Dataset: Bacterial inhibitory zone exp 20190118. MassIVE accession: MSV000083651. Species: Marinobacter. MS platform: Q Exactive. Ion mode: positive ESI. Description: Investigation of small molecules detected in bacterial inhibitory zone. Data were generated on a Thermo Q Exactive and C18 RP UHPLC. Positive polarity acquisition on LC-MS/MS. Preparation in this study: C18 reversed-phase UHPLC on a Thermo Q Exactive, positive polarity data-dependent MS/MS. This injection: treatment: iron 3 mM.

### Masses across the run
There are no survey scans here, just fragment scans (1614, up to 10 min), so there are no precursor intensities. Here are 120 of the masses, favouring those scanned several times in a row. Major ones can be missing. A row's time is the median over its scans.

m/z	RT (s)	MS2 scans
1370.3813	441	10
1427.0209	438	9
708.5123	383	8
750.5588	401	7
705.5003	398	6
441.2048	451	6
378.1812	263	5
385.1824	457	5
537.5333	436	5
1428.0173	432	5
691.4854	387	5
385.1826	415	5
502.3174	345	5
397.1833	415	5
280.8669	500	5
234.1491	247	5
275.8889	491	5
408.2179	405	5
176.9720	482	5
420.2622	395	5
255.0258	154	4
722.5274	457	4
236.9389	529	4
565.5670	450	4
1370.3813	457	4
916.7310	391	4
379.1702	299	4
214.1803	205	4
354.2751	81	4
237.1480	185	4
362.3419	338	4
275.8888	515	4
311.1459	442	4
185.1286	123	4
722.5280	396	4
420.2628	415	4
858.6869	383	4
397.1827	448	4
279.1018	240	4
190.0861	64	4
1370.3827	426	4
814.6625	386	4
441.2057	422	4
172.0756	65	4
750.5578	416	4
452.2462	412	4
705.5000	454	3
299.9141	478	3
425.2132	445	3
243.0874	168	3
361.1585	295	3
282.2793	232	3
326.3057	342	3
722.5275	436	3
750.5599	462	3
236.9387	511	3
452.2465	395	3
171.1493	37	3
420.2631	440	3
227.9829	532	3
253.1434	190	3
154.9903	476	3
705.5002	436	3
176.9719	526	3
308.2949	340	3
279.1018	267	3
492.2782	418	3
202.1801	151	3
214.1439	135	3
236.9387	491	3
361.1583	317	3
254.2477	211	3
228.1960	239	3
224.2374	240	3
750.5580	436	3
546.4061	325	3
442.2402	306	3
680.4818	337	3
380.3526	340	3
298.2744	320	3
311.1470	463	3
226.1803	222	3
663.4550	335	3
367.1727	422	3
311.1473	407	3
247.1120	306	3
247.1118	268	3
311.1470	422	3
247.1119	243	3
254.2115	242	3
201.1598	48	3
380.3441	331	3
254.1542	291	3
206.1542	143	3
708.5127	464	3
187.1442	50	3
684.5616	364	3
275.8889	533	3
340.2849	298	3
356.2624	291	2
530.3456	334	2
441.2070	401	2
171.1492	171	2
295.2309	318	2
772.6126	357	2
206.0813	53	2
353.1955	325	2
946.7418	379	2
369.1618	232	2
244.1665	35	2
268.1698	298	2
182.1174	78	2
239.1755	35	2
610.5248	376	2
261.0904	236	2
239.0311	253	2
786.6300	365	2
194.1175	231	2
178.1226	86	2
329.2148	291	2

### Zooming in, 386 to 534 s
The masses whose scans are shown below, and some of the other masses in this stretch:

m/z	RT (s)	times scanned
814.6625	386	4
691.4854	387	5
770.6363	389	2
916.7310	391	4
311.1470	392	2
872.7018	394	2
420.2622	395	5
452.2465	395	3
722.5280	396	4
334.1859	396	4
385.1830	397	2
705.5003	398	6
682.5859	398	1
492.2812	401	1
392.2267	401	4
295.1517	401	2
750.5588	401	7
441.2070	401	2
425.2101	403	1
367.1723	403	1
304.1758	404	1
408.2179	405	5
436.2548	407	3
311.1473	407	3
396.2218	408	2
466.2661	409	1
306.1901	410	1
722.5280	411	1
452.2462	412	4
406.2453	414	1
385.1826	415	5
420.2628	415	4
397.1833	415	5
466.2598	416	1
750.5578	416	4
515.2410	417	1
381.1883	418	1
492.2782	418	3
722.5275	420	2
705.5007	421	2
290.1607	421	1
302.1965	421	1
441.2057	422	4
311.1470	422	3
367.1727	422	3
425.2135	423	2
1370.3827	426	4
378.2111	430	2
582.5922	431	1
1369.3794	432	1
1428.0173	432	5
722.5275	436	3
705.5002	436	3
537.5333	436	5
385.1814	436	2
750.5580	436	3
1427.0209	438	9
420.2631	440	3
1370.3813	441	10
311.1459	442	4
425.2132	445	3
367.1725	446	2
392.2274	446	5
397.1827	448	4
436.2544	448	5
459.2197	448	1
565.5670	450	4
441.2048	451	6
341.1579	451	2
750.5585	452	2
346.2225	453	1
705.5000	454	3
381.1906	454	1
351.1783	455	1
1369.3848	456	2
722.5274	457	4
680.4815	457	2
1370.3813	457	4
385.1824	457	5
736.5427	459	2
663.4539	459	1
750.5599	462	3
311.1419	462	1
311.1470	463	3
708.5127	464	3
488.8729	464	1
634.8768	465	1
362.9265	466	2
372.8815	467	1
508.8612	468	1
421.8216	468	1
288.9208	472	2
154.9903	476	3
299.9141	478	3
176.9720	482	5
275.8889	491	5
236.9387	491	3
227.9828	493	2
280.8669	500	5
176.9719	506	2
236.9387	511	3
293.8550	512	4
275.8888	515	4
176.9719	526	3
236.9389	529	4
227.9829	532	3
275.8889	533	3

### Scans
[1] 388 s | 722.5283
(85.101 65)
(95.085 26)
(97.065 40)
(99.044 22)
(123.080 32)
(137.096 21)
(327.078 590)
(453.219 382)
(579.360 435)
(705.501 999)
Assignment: Best ion formula, uncertain: C45H73NO4P+.
Candidates for C45H69O4P [M+NH4]+, with the chance of each: tris(4-nonylphenyl) phosphate, CCCCCCCCCc1ccc(OP(=O)(Oc2ccc(CCCCCCCCC)cc2)Oc2ccc(CCCCCCCCC)cc2)cc1: 20%; tris(2-nonylphenyl) phosphate, CCCCCCCCCc1ccccc1OP(=O)(Oc1ccccc1CCCCCCCCC)Oc1ccccc1CCCCCCCCC: 5%; (3-nonylphenyl) bis(4-nonylphenyl) phosphate, CCCCCCCCCc1ccc(OP(=O)(Oc2ccc(CCCCCCCCC)cc2)Oc2cccc(CCCCCCCCC)c2)cc1: 3%; CC(C)CCCCCCc1ccc(OP(=O)(Oc2ccc(CCCCCCC(C)C)cc2)Oc2ccc(CCCCCCC(C)C)cc2)cc1 (in silico): 3%; other: 69%
Peak assignments: 705.501 C45H70O4P+; 579.360 C36H52O4P+; 453.219 C27H34O4P+; 327.078 C18H16O4P+; 85.101 C6H13+

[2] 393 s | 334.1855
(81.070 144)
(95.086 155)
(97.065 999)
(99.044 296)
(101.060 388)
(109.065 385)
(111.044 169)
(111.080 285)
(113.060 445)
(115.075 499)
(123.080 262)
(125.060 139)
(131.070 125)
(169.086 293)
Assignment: Likely formula C15H24O7 ([M+NH4]+, ion C15H28NO7+).
Peak assignments: 169.086 C9H13O3+; 131.070 C6H11O3+; 125.060 C7H9O2+; 115.075 C6H11O2+; 113.060 C6H9O2+; 111.080 C7H11O+; 111.044 C6H7O2+; 109.065 C7H9O+; 101.060 C5H9O2+; 99.044 C5H7O2+; 97.065 C6H9O+; 95.086 C7H11+; 81.070 C6H9+

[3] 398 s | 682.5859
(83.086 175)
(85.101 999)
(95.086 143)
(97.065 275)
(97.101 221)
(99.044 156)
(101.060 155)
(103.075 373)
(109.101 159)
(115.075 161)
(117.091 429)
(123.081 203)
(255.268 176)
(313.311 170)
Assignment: By mass alone: 117.091 C6H13O2+, 115.075 C6H11O2+, 109.101 C8H13+, 103.075 C5H11O2+, 101.060 C5H9O2+, 99.044 C5H7O2+, 97.101 C7H13+, 97.065 C6H9O+, 95.086 C7H11+, 85.101 C6H13+, 83.086 C6H11+.

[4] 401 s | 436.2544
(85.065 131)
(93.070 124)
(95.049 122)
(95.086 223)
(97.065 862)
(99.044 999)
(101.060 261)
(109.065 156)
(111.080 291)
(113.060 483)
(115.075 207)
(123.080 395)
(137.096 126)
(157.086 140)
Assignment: Likely formula C20H34O9 ([M+NH4]+, ion C20H38NO9+).
Peak assignments: 157.086 C8H13O3+; 137.096 C9H13O+; 115.075 C6H11O2+; 113.060 C6H9O2+; 111.080 C7H11O+; 109.065 C7H9O+; 101.060 C5H9O2+; 99.044 C5H7O2+; 97.065 C6H9O+; 95.086 C7H11+; 95.049 C6H7O+; 93.070 C7H9+; 85.065 C5H9O+

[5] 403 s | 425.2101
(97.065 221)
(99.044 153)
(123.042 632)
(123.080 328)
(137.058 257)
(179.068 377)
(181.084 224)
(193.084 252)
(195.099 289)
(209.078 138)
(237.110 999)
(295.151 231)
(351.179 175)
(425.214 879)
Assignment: By mass alone: 99.044 C5H7O2+, 97.065 C6H9O+.

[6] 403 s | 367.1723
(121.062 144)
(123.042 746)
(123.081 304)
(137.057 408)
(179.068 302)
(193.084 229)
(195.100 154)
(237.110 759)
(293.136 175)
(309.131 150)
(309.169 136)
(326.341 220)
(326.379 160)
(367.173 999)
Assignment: Best ion formula, uncertain: C17H28NaO7+.
Peak assignments: 367.173 precursor; 309.131 C14H22NaO6+; 293.136 C14H22NaO5+; 237.110 C11H18NaO4+; 195.100 C9H16NaO3+; 193.084 C9H14NaO3+; 179.068 C8H12NaO3+; 137.057 C6H10NaO2+; 123.042 C5H8NaO2+; 121.062 C6H10NaO+

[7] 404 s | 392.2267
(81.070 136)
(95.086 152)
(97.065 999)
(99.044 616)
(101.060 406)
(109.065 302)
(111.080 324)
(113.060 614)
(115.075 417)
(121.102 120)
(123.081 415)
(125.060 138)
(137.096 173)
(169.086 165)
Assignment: Best ion formula, uncertain: C18H34NO8+.
Peak assignments: 169.086 C9H13O3+; 137.096 C9H13O+; 125.060 C7H9O2+; 121.102 C9H13+; 115.075 C6H11O2+; 113.060 C6H9O2+; 111.080 C7H11O+; 109.065 C7H9O+; 101.060 C5H9O2+; 99.044 C5H7O2+; 97.065 C6H9O+; 95.086 C7H11+; 81.070 C6H9+

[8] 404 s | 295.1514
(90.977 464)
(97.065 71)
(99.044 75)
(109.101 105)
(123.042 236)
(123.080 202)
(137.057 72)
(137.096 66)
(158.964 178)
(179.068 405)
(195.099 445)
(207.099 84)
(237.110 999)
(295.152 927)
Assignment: Best ion formula, uncertain: C14H24NaO5+.
Peak assignments: 295.152 precursor; 237.110 C11H18NaO4+; 207.099 C10H16NaO3+; 195.099 C9H16NaO3+; 179.068 C8H12NaO3+; 137.096 C9H13O+; 137.057 C6H10NaO2+; 123.042 C5H8NaO2+; 109.101 C8H13+; 99.044 C5H7O2+; 97.065 C6H9O+

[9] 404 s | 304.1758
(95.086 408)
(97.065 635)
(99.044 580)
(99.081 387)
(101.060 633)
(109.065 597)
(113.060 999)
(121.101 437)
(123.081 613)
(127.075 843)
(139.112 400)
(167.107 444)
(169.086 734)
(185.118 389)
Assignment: Likely formula C14H22O6 ([M+NH4]+, ion C14H26NO6+).
Peak assignments: 185.118 C10H17O3+; 169.086 C9H13O3+; 167.107 C10H15O2+; 139.112 C9H15O+; 127.075 C7H11O2+; 121.101 C9H13+; 113.060 C6H9O2+; 109.065 C7H9O+; 101.060 C5H9O2+; 99.081 C6H11O+; 99.044 C5H7O2+; 97.065 C6H9O+; 95.086 C7H11+

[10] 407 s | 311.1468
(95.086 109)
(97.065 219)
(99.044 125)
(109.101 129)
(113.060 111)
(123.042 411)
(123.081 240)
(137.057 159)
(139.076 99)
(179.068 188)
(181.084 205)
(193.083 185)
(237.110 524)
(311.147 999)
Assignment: Best ion formula, uncertain: C14H24NaO6+.
Peak assignments: 311.147 precursor; 237.110 C11H18NaO4+; 193.083 C9H14NaO3+; 181.084 C8H14NaO3+; 179.068 C8H12NaO3+; 139.076 C8H11O2+; 137.057 C6H10NaO2+; 123.042 C5H8NaO2+; 113.060 C6H9O2+; 109.101 C8H13+; 99.044 C5H7O2+; 97.065 C6H9O+; 95.086 C7H11+

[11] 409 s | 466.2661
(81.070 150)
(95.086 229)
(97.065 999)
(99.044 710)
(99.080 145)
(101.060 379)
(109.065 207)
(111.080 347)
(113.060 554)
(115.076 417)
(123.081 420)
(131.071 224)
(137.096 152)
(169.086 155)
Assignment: Likely formula C21H36O10 ([M+NH4]+, ion C21H40NO10+).
Peak assignments: 169.086 C9H13O3+; 137.096 C9H13O+; 131.071 C6H11O3+; 115.076 C6H11O2+; 113.060 C6H9O2+; 111.080 C7H11O+; 109.065 C7H9O+; 101.060 C5H9O2+; 99.080 C6H11O+; 99.044 C5H7O2+; 97.065 C6H9O+; 95.086 C7H11+; 81.070 C6H9+

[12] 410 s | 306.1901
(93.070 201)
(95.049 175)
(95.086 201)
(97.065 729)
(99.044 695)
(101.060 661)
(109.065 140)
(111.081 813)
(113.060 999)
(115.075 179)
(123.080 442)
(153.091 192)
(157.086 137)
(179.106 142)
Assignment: Likely formula C14H24O6 ([M+NH4]+, ion C14H28NO6+).
Peak assignments: 179.106 C11H15O2+; 157.086 C8H13O3+; 153.091 C9H13O2+; 115.075 C6H11O2+; 113.060 C6H9O2+; 111.081 C7H11O+; 109.065 C7H9O+; 101.060 C5H9O2+; 99.044 C5H7O2+; 97.065 C6H9O+; 95.086 C7H11+; 95.049 C6H7O+; 93.070 C7H9+

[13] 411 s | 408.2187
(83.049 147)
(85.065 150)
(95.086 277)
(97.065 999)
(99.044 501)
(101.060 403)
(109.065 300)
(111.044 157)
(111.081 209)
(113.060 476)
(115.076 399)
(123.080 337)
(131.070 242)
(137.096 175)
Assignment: By mass alone: 137.096 C9H13O+, 131.070 C6H11O3+, 115.076 C6H11O2+, 113.060 C6H9O2+, 111.081 C7H11O+, 111.044 C6H7O2+, 109.065 C7H9O+, 101.060 C5H9O2+, 99.044 C5H7O2+, 97.065 C6H9O+, 95.086 C7H11+, 85.065 C5H9O+, 83.049 C5H7O+.

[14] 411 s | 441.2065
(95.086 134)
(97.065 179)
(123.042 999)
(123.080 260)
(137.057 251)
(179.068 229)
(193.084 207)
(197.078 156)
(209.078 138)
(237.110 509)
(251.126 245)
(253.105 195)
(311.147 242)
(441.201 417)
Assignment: By mass alone: 97.065 C6H9O+, 95.086 C7H11+.

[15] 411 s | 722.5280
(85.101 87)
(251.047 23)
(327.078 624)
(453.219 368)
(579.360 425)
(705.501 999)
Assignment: Best ion formula, uncertain: C45H73NO4P+.
Candidates for C45H69O4P [M+NH4]+, with the chance of each: tris(4-nonylphenyl) phosphate, CCCCCCCCCc1ccc(OP(=O)(Oc2ccc(CCCCCCCCC)cc2)Oc2ccc(CCCCCCCCC)cc2)cc1: 20%; tris(2-nonylphenyl) phosphate, CCCCCCCCCc1ccccc1OP(=O)(Oc1ccccc1CCCCCCCCC)Oc1ccccc1CCCCCCCCC: 5%; (3-nonylphenyl) bis(4-nonylphenyl) phosphate, CCCCCCCCCc1ccc(OP(=O)(Oc2ccc(CCCCCCCCC)cc2)Oc2cccc(CCCCCCCCC)c2)cc1: 3%; CC(C)CCCCCCc1ccc(OP(=O)(Oc2ccc(CCCCCCC(C)C)cc2)Oc2ccc(CCCCCCC(C)C)cc2)cc1 (in silico): 3%; other: 69%
Peak assignments: 705.501 C45H70O4P+; 579.360 C36H52O4P+; 453.219 C27H34O4P+; 327.078 C18H16O4P+; 85.101 C6H13+

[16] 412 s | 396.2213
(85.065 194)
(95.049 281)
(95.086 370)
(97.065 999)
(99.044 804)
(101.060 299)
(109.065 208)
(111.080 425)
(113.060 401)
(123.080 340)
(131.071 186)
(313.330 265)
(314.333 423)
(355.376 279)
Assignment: Best ion formula, uncertain: C21H34NO4S+. The call may need more than this one scan.
Peak assignments: 131.071 C6H11O3+; 113.060 C6H9O2+; 111.080 C7H11O+; 109.065 C7H9O+; 101.060 C5H9O2+; 99.044 C5H7O2+; 97.065 C6H9O+; 95.086 C7H11+; 95.049 C6H7O+; 85.065 C5H9O+

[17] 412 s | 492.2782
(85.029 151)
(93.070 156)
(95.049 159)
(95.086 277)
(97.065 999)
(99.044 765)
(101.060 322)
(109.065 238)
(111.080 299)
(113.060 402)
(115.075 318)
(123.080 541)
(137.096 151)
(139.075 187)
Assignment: Tentative formulas, best first: C27H42NO5S+ 0.88. Assuming C27H42NO5S+: fragments: 139.075 C8H11O2+, 137.096 C9H13O+, 115.075 C6H11O2+, 113.060 C6H9O2+, 111.080 C7H11O+, 109.065 C7H9O+, 101.060 C5H9O2+, 99.044 C5H7O2+, 97.065 C6H9O+, 95.086 C7H11+, 95.049 C6H7O+, 93.070 C7H9+, 85.029 C4H5O2+.

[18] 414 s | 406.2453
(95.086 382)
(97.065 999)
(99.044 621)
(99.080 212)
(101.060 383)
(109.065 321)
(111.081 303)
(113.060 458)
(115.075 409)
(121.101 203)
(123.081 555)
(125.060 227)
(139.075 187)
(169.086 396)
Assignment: Likely formula C19H32O8 ([M+NH4]+, ion C19H36NO8+).
Peak assignments: 169.086 C9H13O3+; 139.075 C8H11O2+; 125.060 C7H9O2+; 121.101 C9H13+; 115.075 C6H11O2+; 113.060 C6H9O2+; 111.081 C7H11O+; 109.065 C7H9O+; 101.060 C5H9O2+; 99.080 C6H11O+; 99.044 C5H7O2+; 97.065 C6H9O+; 95.086 C7H11+

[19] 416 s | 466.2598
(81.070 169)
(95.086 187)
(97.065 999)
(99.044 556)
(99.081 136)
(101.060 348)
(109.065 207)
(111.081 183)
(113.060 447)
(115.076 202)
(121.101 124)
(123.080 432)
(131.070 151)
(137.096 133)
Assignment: Tentative formulas, best first: C28H36NO5+ 0.56. If right, neutral C28H35NO5, [M+H]+. Assuming C28H36NO5+: assigned product ions: 137.096 C9H13O+, 131.070 C6H11O3+, 121.101 C9H13+, 115.076 C6H11O2+, 113.060 C6H9O2+, 111.081 C7H11O+, 109.065 C7H9O+, 101.060 C5H9O2+, 99.081 C6H11O+, 99.044 C5H7O2+, 97.065 C6H9O+, 95.086 C7H11+, 81.070 C6H9+.

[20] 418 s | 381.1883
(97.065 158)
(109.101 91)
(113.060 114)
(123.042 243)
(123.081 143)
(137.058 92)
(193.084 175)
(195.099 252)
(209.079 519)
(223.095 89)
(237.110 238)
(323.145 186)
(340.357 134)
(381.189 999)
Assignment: Likely formula C18H30O7 ([M+Na]+, ion C18H30NaO7+).
Peak assignments: 381.189 precursor; 237.110 C11H18NaO4+; 223.095 C10H16NaO4+; 209.079 C9H14NaO4+; 195.099 C9H16NaO3+; 193.084 C9H14NaO3+; 137.058 C6H10NaO2+; 123.042 C5H8NaO2+; 113.060 C6H9O2+; 109.101 C8H13+; 97.065 C6H9O+

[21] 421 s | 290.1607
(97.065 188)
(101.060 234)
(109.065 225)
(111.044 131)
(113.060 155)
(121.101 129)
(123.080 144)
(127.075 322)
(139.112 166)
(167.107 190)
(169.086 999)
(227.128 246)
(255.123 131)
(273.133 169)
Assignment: Likely formula C13H20O6 ([M+NH4]+, ion C13H24NO6+).
Candidates for C13H20O6 [M+NH4]+, with the chance of each: 6,8-dioxotridecanedioic acid, O=C(O)CCCCC(=O)CC(=O)CCCCC(=O)O: 5%; CCC1CC(=O)OC(C)CC(=O)OC(C)CC(=O)O1: 3%; CC(C)(CC(=O)CC(=O)CC(C)(C)C(=O)O)C(=O)O (in silico): 3%; other: 89%
Peak assignments: 273.133 C13H21O6+; 255.123 C13H19O5+; 227.128 C12H19O4+; 169.086 C9H13O3+; 167.107 C10H15O2+; 139.112 C9H15O+; 127.075 C7H11O2+; 121.101 C9H13+; 113.060 C6H9O2+; 111.044 C6H7O2+; 109.065 C7H9O+; 101.060 C5H9O2+; 97.065 C6H9O+

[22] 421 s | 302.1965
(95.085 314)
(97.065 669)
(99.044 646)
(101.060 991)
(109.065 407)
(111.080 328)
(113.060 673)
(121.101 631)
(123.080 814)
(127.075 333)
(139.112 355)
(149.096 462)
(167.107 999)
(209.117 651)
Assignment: The ion is C15H28NO5+.
Peak assignments: 209.117 C12H17O3+; 167.107 C10H15O2+; 149.096 C10H13O+; 139.112 C9H15O+; 127.075 C7H11O2+; 121.101 C9H13+; 113.060 C6H9O2+; 111.080 C7H11O+; 109.065 C7H9O+; 101.060 C5H9O2+; 99.044 C5H7O2+; 97.065 C6H9O+; 95.085 C7H11+

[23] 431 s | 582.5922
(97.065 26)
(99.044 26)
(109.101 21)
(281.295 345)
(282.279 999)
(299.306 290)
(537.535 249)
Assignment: [M+NH4]+ of C36H72N2O2; a weak lead is N-[2-(hexadecanoylamino)ethyl]octadecanamide, CCCCCCCCCCCCCCCCCC(=O)NCCNC(=O)CCCCCCCCCCCCCCC or something close to it.
Peak assignments: 537.535 C34H69N2O2+; 299.306 C18H39N2O+; 282.279 C18H36NO+; 281.295 C18H37N2+

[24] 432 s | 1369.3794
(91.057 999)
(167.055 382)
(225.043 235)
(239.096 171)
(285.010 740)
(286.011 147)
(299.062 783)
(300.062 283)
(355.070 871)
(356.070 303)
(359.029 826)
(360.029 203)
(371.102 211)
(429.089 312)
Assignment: Reads as siloxane background ion.

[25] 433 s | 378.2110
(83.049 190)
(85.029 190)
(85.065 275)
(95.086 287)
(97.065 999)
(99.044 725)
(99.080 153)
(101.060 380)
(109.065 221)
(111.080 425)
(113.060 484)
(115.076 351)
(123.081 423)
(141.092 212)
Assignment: The ion is C17H32NO8+.
Candidates for C17H28O8 [M+NH4]+, with the chance of each: C(OCC(COCC1CO1)(COCC1CO1)COCC1CO1)C1CO1: 25%; other: 75%
Peak assignments: 141.092 C8H13O2+; 115.076 C6H11O2+; 113.060 C6H9O2+; 111.080 C7H11O+; 109.065 C7H9O+; 101.060 C5H9O2+; 99.080 C6H11O+; 99.044 C5H7O2+; 97.065 C6H9O+; 95.086 C7H11+; 85.065 C5H9O+; 85.029 C4H5O2+; 83.049 C5H7O+

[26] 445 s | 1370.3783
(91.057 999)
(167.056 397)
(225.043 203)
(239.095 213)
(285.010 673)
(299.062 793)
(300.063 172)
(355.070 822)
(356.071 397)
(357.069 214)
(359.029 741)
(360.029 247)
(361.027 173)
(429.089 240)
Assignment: Reads as siloxane background ion.

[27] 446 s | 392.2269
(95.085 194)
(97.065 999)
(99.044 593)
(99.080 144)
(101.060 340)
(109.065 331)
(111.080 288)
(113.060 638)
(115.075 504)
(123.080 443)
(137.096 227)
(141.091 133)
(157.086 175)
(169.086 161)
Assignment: Best ion formula, uncertain: C18H34NO8+.
Peak assignments: 169.086 C9H13O3+; 157.086 C8H13O3+; 141.091 C8H13O2+; 137.096 C9H13O+; 115.075 C6H11O2+; 113.060 C6H9O2+; 111.080 C7H11O+; 109.065 C7H9O+; 101.060 C5H9O2+; 99.080 C6H11O+; 99.044 C5H7O2+; 97.065 C6H9O+; 95.085 C7H11+

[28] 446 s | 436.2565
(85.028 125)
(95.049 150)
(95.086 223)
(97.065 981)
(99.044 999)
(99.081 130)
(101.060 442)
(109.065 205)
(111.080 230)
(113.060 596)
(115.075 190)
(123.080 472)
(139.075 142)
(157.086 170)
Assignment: By mass alone: 157.086 C8H13O3+, 115.075 C6H11O2+, 113.060 C6H9O2+, 111.080 C7H11O+, 109.065 C7H9O+, 101.060 C5H9O2+, 99.081 C6H11O+, 99.044 C5H7O2+, 97.065 C6H9O+, 95.086 C7H11+, 95.049 C6H7O+, 85.028 C4H5O2+.

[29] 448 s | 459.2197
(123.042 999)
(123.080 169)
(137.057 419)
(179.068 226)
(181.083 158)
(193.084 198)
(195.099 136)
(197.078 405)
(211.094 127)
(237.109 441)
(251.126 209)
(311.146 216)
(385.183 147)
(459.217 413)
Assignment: The ion is C20H36NaO10+. Another ion of the same compound would help confirm this.
Peak assignments: 459.217 precursor; 385.183 C17H30NaO8+; 311.146 C14H24NaO6+; 251.126 C12H20NaO4+; 237.109 C11H18NaO4+; 211.094 C9H16NaO4+; 197.078 C8H14NaO4+; 195.099 C9H16NaO3+; 193.084 C9H14NaO3+; 181.083 C8H14NaO3+; 179.068 C8H12NaO3+; 137.057 C6H10NaO2+; 123.042 C5H8NaO2+

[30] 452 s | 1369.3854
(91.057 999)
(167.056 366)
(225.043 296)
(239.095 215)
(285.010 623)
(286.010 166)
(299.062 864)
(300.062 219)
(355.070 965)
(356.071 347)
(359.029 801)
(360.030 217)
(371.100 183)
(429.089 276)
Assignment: Reads as siloxane background ion.

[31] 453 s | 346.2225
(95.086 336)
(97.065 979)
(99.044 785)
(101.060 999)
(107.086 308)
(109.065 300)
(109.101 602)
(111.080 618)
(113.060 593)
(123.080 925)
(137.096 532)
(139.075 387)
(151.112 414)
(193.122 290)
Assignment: Likely formula C17H28O6 ([M+NH4]+, ion C17H32NO6+).
Peak assignments: 151.112 C10H15O+; 139.075 C8H11O2+; 137.096 C9H13O+; 113.060 C6H9O2+; 111.080 C7H11O+; 109.101 C8H13+; 109.065 C7H9O+; 107.086 C8H11+; 101.060 C5H9O2+; 99.044 C5H7O2+; 97.065 C6H9O+; 95.086 C7H11+

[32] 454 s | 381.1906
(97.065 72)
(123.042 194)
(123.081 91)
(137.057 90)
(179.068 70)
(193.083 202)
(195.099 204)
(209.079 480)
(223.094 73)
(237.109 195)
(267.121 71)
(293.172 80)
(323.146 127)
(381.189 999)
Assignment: Best ion formula, uncertain: C20H29O7+. The call may need more than this one scan. Much of the strong signal is not assigned to this ion.

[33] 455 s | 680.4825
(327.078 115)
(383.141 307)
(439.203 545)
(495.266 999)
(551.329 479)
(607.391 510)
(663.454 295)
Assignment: Tris(2,4-di-tert-butylphenyl)phosphate, CC(C)(C)c1ccc(OP(=O)(Oc2ccc(C(C)(C)C)cc2C(C)(C)C)Oc2ccc(C(C)(C)C)cc2C(C)(C)C)c(C(C)(C)C)c1 or a close isomer (C42H63O4P, [M+NH4]+). Likely class: Organic phosphoric acids and derivatives.
Candidates for C42H63O4P [M+NH4]+, with the chance of each: Tris(2,4-di-tert-butylphenyl)phosphate, CC(C)(C)c1ccc(OP(=O)(Oc2ccc(C(C)(C)C)cc2C(C)(C)C)Oc2ccc(C(C)(C)C)cc2C(C)(C)C)c(C(C)(C)C)c1: 42%; other: 58%
Peak assignments: 663.454 C42H64O4P+; 607.391 C38H56O4P+; 551.329 C34H48O4P+; 495.266 C30H40O4P+; 439.203 C26H32O4P+; 383.141 C22H24O4P+; 327.078 C18H16O4P+

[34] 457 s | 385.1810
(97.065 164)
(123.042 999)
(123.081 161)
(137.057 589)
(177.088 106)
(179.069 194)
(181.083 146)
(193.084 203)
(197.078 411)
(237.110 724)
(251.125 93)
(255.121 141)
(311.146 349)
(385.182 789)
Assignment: By mass alone: 97.065 C6H9O+.

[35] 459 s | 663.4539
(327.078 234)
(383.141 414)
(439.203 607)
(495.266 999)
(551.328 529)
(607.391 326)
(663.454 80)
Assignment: Appears at about the same time as scan 33, and together they fit one molecule, C42H63O4P, as [M+NH4]+ there and [M+H]+ here. Level 2: Tris(2,4-di-tert-butylphenyl)phosphate | C42H63O4P | [M+H]+ | CC(C)(C)c1ccc(OP(=O)(Oc2ccc(C(C)(C)C)cc2C(C)(C)C)Oc2ccc(C(C)(C)C)cc2C(C)(C)C)c(C(C)(C)C)c1.
Peak assignments: 663.454 precursor; 607.391 C38H56O4P+; 551.328 C34H48O4P+; 495.266 C30H40O4P+; 439.203 C26H32O4P+; 383.141 C22H24O4P+

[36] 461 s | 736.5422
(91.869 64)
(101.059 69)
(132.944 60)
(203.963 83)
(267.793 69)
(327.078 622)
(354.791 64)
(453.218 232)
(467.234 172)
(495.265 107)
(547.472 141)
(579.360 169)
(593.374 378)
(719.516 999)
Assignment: Precursor loses NH3 to 719.516.

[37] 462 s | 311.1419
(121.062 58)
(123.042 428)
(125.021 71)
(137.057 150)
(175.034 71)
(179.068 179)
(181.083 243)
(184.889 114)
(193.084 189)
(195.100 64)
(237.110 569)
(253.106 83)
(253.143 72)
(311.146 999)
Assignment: No confident match or formula.

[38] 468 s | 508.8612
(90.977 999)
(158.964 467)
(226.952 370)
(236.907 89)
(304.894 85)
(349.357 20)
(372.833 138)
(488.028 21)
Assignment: Reads as inorganic or metal-containing ion.

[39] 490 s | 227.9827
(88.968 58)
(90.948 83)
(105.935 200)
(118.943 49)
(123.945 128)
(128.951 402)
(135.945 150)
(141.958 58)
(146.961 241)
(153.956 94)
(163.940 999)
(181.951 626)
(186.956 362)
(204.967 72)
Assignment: Reads as inorganic or metal-containing ion.

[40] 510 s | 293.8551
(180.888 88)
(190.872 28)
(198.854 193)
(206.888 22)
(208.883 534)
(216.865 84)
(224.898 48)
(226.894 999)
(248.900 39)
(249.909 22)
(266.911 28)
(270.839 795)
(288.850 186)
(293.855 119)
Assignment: Reads as inorganic or metal-containing ion.

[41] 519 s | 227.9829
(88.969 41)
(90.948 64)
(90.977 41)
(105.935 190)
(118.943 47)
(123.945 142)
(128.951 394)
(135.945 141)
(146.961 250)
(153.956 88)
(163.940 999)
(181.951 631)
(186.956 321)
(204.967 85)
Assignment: Reads as inorganic or metal-containing ion.

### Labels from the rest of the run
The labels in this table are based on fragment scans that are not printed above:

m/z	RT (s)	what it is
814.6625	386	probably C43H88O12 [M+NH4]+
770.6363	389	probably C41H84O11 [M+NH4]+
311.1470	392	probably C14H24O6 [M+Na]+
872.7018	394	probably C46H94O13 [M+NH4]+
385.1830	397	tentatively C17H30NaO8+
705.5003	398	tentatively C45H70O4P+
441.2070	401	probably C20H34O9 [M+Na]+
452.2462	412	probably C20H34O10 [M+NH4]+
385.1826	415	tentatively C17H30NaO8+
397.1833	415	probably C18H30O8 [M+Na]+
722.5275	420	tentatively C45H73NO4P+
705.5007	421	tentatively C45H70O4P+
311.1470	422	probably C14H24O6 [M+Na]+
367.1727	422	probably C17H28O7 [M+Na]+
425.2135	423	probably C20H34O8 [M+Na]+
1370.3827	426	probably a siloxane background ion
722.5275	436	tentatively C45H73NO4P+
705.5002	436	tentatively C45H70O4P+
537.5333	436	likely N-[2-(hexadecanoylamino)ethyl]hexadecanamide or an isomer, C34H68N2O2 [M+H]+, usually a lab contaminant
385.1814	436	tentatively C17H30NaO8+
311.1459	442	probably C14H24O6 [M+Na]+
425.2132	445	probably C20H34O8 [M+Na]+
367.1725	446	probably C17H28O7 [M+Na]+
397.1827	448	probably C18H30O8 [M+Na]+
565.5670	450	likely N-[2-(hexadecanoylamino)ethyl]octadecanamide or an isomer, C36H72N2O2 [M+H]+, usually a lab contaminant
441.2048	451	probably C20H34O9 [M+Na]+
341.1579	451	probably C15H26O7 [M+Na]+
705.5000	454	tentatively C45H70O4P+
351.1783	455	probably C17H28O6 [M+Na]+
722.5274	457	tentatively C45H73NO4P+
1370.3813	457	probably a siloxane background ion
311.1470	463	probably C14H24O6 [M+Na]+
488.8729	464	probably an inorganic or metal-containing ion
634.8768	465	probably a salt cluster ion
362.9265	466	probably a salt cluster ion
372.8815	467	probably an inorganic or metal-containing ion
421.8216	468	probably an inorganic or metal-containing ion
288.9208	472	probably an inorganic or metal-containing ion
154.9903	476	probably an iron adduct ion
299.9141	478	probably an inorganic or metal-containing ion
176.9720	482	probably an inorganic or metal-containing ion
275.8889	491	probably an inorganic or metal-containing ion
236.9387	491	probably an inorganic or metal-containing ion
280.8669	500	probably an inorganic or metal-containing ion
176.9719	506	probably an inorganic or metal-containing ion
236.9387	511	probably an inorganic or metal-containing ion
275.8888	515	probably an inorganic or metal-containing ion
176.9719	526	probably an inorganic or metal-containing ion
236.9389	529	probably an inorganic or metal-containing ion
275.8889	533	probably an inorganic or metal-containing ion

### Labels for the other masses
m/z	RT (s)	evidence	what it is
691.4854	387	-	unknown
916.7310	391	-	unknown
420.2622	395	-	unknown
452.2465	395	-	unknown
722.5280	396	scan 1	tentatively C45H73NO4P+
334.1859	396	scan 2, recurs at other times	probably C15H24O7 [M+NH4]+ (perhaps background, or a peak's tail)
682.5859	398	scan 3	unknown
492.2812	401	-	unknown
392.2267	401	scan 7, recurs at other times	tentatively C18H34NO8+ (perhaps background, or a peak's tail)
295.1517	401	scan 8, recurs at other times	tentatively C14H24NaO5+ (perhaps background, or a peak's tail)
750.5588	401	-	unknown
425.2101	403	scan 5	unknown
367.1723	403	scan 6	tentatively C17H28NaO7+
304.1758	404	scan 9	probably C14H22O6 [M+NH4]+
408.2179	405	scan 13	unknown
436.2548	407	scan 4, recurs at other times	probably C20H34O9 [M+NH4]+ (perhaps background, or a peak's tail)
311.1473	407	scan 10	tentatively C14H24NaO6+
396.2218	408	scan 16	tentatively C21H34NO4S+
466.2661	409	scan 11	probably C21H36O10 [M+NH4]+
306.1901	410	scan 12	probably C14H24O6 [M+NH4]+
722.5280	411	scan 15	tentatively C45H73NO4P+
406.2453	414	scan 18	probably C19H32O8 [M+NH4]+
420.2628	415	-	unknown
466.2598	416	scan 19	unknown
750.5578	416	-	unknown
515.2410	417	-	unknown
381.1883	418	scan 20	probably C18H30O7 [M+Na]+
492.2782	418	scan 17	unknown
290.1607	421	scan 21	probably C13H20O6 [M+NH4]+
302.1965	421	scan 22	C15H28NO5+
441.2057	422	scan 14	unknown
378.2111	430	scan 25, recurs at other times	C17H32NO8+ (perhaps background, or a peak's tail)
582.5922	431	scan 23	tentatively N-[2-(hexadecanoylamino)ethyl]octadecanamide or an isomer, C36H72N2O2 [M+NH4]+, usually a lab contaminant
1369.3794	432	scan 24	probably a siloxane background ion
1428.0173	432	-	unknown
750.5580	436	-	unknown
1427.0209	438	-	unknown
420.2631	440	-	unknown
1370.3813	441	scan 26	probably a siloxane background ion
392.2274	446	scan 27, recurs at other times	tentatively C18H34NO8+ (perhaps background, or a peak's tail)
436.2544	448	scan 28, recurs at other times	unknown (perhaps background, or a peak's tail)
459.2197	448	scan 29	probably C20H36NaO10+
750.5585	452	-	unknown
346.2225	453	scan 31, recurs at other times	probably C17H28O6 [M+NH4]+ (perhaps background, or a peak's tail)
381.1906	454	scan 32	tentatively C20H29O7+ (the spectrum may be mixed)
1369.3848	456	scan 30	probably a siloxane background ion
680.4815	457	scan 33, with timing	probably [M+NH4]+ of the molecule that gives 663.4539 (putatively Tris(2,4-di-tert-butylphenyl)phosphate), usually a lab contaminant
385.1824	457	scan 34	unknown
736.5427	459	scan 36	unknown
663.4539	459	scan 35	putatively Tris(2,4-di-tert-butylphenyl)phosphate, C42H63O4P [M+H]+, usually a lab contaminant
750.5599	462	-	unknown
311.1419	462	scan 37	unknown
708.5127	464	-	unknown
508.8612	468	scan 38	probably an inorganic or metal-containing ion
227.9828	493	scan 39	probably an inorganic or metal-containing ion
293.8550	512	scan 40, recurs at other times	probably an inorganic or metal-containing ion (perhaps background, or a peak's tail)
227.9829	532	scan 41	probably an inorganic or metal-containing ion

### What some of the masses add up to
- At 459 s, 2 masses probably come from one molecule, putatively Tris(2,4-di-tert-butylphenyl)phosphate (C42H63O4P), usually a lab contaminant: 663.4539 [M+H]+ and 680.4815 [M+NH4]+.